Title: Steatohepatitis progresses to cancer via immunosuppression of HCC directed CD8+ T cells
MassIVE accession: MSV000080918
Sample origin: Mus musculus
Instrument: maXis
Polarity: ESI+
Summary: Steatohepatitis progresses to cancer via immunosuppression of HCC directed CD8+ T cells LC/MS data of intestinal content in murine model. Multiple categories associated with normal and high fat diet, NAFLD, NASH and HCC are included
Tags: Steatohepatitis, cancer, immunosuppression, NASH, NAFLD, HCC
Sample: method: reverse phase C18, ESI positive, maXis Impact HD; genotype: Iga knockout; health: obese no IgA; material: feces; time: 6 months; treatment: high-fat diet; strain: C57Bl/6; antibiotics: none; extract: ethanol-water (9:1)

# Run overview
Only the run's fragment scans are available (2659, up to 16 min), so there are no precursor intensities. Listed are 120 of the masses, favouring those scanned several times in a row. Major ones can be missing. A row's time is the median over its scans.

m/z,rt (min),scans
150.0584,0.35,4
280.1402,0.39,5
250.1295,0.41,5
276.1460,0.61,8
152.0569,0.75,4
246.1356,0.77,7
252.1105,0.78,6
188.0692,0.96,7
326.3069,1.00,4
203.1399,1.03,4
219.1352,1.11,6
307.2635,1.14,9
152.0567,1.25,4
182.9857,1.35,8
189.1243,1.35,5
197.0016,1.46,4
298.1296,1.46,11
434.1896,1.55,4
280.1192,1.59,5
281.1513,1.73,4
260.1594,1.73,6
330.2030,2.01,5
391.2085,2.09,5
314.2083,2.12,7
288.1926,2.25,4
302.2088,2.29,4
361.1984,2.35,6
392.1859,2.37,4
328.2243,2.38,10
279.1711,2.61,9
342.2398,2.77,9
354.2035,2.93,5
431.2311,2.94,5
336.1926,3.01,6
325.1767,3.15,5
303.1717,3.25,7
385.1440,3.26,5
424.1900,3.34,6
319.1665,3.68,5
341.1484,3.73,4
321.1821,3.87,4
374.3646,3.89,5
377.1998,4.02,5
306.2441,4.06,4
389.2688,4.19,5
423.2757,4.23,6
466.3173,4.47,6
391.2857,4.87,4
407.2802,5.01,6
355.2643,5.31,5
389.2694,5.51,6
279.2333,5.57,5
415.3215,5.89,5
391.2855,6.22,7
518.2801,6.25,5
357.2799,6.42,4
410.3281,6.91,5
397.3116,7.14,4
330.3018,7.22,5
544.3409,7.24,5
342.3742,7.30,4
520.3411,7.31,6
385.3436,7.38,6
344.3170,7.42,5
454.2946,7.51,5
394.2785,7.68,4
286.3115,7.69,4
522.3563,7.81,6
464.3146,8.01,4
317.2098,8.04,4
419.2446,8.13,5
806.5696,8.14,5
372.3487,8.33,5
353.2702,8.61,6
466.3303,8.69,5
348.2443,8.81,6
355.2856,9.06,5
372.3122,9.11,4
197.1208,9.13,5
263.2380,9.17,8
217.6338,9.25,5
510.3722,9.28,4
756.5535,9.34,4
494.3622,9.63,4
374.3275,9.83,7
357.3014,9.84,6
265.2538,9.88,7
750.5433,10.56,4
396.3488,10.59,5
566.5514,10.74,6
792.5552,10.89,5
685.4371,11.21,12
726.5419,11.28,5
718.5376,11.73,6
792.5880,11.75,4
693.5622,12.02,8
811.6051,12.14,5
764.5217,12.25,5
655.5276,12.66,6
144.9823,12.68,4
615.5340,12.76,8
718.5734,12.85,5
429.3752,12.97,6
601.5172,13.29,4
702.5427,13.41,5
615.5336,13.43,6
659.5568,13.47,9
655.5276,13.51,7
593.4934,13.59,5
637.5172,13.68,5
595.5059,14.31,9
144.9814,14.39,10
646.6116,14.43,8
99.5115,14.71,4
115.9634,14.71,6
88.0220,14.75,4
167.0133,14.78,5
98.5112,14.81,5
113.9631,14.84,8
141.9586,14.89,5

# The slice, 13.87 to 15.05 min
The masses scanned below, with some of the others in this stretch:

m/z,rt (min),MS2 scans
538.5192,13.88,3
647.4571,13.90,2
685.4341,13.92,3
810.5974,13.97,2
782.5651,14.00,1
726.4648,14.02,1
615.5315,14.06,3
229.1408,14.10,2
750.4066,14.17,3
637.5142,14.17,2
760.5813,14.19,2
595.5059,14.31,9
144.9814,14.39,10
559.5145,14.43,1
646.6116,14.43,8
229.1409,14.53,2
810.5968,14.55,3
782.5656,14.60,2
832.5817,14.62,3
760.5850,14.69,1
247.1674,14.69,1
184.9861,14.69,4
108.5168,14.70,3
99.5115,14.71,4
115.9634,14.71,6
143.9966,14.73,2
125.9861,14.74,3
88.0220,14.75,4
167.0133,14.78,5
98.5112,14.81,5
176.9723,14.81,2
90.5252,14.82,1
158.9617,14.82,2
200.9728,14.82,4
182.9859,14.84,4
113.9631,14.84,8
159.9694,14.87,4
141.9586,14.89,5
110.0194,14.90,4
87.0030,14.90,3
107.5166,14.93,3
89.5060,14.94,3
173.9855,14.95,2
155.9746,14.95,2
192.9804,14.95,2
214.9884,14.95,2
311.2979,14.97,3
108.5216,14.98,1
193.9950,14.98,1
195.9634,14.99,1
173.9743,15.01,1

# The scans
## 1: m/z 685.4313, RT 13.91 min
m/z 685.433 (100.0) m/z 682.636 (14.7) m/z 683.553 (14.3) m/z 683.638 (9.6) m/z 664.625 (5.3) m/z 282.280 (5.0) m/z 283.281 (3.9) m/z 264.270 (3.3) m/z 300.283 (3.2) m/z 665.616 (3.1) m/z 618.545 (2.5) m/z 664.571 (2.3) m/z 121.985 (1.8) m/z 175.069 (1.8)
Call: No confident match or formula.

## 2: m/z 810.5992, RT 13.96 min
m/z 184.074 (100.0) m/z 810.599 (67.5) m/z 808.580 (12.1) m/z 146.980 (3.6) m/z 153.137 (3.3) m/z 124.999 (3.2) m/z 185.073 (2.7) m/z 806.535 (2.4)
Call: Ion C46H85NO8P+, likely [M+H]+ of C46H84NO8P; structure open. Class: Glycerophospholipids.
Peak formulas, by exact mass: 810.599 C46H85NO8P+ (precursor); 184.074 C5H15NO4P+

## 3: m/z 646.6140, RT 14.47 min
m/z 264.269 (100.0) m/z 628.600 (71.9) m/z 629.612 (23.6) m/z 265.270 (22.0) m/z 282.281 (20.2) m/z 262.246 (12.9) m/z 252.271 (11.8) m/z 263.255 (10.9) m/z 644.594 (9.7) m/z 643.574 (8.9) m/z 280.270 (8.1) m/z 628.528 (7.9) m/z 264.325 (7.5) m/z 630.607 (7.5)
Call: Fragments are those of a ceramide. Mass fits Cer 18:1;O2/24:2, C42H79NO3, as [M+H]+.
Peak formulas, by exact mass: 629.612 C42H79NO2+•; 628.600 C42H78NO2+ loss of H2O; 264.269 C18H34N+

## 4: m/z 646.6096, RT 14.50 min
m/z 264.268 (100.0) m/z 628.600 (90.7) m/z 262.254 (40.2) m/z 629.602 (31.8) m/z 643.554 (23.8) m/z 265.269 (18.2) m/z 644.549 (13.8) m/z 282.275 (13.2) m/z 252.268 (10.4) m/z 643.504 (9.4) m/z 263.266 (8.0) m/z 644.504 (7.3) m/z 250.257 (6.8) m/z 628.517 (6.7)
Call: Candidate ion formulas, none certain: C37H80N3O5+, score 0.10.

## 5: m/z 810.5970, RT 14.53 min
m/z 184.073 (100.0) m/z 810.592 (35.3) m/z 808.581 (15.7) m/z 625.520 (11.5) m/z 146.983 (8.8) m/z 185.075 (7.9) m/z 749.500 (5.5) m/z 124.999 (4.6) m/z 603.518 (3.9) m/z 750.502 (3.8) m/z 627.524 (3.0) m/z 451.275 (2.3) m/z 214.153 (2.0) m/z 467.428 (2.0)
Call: Ion C46H85NO8P+, likely [M+H]+ of C46H84NO8P; structure open. Class: Glycerophospholipids.
Peak formulas, by exact mass: 810.592 C46H85NO8P+ (precursor); 625.520 C41H69O4+; 184.073 C5H15NO4P+; 124.999 C2H6O4P+

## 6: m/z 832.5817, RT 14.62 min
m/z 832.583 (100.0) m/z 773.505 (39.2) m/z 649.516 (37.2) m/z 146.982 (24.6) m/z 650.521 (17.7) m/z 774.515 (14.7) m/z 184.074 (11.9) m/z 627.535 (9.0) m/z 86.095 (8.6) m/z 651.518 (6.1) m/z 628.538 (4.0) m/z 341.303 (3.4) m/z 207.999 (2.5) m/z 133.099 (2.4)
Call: Elutes with scan 5, and the two masses fit one molecule, C46H84NO8P, as [M+H]+ there and [M+Na]+ here. So this ion is probably C46H84NNaO8P+.
Peak formulas, by exact mass: 832.583 C46H84NNaO8P+ (precursor); 774.515 C43H76NaO8P+•; 146.982 C2H5NaO4P+

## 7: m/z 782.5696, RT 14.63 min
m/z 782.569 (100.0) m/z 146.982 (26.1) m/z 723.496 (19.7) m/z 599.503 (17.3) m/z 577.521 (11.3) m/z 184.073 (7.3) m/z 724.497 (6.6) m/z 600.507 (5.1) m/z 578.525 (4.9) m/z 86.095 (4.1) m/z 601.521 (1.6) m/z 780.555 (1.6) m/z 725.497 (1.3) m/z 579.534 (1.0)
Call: [M+Na]+ of PC 34:1, C42H82NO8P.
Peak formulas, by exact mass: 782.569 C42H82NNaO8P+ (precursor); 723.496 C39H73NaO8P+ loss of C3H9N; 601.521 C39H69O4+; 577.521 C37H69O4+; 146.982 C2H5NaO4P+

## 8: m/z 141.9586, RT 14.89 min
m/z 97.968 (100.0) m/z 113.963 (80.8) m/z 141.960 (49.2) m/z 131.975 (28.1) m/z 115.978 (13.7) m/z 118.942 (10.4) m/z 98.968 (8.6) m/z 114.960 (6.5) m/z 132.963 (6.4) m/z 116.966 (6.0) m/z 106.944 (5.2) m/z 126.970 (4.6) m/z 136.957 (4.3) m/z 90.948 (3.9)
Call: Reads as inorganic or metal-containing ion.

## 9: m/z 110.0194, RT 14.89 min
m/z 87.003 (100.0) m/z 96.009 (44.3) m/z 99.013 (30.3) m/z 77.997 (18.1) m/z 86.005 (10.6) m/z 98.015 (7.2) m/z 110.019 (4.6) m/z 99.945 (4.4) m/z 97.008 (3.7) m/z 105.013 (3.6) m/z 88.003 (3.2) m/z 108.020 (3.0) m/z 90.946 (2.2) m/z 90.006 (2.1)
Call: Reads as inorganic or metal-containing ion.

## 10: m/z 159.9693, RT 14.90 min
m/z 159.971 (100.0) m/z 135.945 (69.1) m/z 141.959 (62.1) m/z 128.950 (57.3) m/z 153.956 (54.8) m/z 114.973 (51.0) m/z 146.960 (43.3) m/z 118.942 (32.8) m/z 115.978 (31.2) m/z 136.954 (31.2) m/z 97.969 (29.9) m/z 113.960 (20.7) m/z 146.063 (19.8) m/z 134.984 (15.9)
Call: Reads as inorganic or metal-containing ion.

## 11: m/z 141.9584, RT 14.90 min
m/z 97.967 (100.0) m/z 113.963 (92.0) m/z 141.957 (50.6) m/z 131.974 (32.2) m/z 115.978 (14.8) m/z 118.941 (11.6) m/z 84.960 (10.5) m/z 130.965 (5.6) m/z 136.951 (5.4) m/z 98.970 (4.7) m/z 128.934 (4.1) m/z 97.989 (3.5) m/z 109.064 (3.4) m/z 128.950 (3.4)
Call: Reads as inorganic or metal-containing ion.

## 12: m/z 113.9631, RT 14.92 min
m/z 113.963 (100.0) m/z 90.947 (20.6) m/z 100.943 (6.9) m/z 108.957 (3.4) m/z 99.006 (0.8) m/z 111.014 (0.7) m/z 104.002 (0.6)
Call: Reads as inorganic or metal-containing ion.

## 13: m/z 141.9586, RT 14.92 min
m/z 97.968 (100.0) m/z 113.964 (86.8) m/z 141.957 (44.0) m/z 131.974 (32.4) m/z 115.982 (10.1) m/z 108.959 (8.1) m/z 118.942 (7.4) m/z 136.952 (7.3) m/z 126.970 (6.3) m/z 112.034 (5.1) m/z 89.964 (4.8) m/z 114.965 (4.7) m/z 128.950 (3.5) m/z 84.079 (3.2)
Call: Reads as inorganic or metal-containing ion.

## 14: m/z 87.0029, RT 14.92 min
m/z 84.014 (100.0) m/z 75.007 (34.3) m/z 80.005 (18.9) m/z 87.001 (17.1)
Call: Reads as inorganic or metal-containing ion. A better scan would help confirm this.

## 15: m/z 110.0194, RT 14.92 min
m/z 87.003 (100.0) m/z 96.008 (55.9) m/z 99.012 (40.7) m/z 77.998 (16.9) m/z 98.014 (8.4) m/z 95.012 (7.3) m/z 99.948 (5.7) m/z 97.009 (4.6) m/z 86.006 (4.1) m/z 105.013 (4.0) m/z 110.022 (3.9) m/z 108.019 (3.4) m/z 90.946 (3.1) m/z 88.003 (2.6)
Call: Reads as inorganic or metal-containing ion.

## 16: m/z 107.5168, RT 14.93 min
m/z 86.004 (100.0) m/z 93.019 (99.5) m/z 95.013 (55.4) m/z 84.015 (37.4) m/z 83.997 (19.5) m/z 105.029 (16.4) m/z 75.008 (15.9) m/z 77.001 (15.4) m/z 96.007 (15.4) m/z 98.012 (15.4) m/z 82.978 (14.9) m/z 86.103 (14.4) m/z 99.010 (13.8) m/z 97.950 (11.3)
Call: Not annotated.

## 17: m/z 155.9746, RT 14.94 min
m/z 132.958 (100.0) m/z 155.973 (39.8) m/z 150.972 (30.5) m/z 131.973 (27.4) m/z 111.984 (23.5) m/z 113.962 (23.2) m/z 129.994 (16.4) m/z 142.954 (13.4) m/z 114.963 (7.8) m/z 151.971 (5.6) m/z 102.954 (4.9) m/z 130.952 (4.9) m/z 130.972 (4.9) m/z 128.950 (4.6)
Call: Reads as inorganic or metal-containing ion.

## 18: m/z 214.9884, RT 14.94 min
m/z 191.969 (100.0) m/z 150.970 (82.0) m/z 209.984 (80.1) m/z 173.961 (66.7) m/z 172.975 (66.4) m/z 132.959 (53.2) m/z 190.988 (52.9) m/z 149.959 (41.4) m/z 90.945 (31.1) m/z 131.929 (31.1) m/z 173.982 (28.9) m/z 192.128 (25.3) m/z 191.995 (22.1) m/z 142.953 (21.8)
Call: Reads as inorganic or metal-containing ion.

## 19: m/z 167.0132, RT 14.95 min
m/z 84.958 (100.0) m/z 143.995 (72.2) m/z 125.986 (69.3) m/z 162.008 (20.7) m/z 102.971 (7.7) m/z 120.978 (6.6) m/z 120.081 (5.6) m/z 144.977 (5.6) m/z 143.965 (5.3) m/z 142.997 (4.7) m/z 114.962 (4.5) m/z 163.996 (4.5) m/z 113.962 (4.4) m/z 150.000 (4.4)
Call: Reads as inorganic or metal-containing ion.

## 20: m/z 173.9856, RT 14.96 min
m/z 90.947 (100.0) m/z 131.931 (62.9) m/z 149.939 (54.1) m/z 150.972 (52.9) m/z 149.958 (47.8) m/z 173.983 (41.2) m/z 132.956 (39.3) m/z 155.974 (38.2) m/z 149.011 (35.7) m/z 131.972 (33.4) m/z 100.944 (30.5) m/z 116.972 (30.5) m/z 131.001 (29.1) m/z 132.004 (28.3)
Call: Reads as inorganic or metal-containing ion. A better scan would help confirm this.

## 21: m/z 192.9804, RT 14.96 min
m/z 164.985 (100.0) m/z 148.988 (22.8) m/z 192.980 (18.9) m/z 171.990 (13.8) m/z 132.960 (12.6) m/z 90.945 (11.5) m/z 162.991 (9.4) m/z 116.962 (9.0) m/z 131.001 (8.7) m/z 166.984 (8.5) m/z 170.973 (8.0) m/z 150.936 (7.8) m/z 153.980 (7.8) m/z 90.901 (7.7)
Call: Reads as inorganic or metal-containing ion.

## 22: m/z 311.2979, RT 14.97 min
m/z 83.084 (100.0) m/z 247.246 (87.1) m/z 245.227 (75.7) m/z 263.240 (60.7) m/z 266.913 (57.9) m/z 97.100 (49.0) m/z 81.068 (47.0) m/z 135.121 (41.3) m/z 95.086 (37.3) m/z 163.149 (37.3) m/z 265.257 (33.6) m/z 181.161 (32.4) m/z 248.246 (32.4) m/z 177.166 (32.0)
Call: Fragments with one fitting formula: 95.086 C7H11+.

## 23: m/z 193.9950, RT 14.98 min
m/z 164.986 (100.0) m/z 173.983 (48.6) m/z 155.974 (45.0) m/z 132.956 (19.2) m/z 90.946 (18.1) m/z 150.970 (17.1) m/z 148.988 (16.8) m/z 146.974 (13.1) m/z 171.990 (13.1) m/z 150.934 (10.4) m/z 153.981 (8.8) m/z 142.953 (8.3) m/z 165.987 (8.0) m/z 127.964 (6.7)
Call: Reads as inorganic or metal-containing ion.

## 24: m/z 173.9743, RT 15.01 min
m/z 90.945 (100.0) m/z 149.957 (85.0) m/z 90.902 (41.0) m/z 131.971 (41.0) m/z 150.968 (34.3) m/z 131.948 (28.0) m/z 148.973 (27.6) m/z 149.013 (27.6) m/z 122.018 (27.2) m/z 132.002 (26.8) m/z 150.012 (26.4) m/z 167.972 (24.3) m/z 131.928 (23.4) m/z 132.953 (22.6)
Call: Reads as inorganic or metal-containing ion.

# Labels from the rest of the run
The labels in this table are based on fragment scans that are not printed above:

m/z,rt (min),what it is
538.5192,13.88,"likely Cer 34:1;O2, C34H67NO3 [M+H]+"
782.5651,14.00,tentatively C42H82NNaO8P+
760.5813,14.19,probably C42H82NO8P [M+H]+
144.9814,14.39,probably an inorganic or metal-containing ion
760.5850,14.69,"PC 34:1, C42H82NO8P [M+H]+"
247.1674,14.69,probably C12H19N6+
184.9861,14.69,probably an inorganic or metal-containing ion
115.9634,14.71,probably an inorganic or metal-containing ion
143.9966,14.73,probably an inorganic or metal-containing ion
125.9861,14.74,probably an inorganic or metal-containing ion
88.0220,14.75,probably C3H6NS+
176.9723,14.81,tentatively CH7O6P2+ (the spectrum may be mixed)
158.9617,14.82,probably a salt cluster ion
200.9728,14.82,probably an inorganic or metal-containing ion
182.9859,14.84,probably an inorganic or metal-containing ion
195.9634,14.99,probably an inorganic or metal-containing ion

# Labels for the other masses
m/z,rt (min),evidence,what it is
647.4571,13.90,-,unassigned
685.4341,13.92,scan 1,unassigned
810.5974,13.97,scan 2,probably C46H84NO8P [M+H]+
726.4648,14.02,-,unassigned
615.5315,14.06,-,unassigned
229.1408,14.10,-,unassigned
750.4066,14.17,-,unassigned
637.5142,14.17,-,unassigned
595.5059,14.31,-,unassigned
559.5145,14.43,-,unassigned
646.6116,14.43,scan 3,"Cer 18:1;O2/24:2, C42H79NO3 [M+H]+"
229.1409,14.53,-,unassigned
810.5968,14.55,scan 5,probably C46H84NO8P [M+H]+
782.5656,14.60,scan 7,"PC 34:1, C42H82NO8P [M+Na]+"
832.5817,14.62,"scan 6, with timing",probably [M+Na]+ of the molecule that gives 810.5968 (C46H84NO8P)
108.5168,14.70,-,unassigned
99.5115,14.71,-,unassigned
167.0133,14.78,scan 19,probably an inorganic or metal-containing ion
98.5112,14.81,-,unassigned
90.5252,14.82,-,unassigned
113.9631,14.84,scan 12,probably an inorganic or metal-containing ion
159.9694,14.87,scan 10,probably an inorganic or metal-containing ion
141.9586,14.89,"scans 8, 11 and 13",probably an inorganic or metal-containing ion
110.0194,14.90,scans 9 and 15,probably an inorganic or metal-containing ion
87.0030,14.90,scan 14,probably an inorganic or metal-containing ion
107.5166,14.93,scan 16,unassigned
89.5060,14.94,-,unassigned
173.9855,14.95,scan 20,probably an inorganic or metal-containing ion
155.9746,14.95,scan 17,probably an inorganic or metal-containing ion
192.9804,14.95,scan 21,probably an inorganic or metal-containing ion
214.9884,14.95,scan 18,probably an inorganic or metal-containing ion
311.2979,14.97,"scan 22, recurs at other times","unassigned (perhaps background, or a peak's tail)"
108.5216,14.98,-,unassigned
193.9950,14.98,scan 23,probably an inorganic or metal-containing ion
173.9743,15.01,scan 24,probably an inorganic or metal-containing ion

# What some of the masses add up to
- At 14.55 min, 2 masses probably come from one molecule, C46H84NO8P: 810.5968 [M+H]+ and 832.5817 [M+Na]+.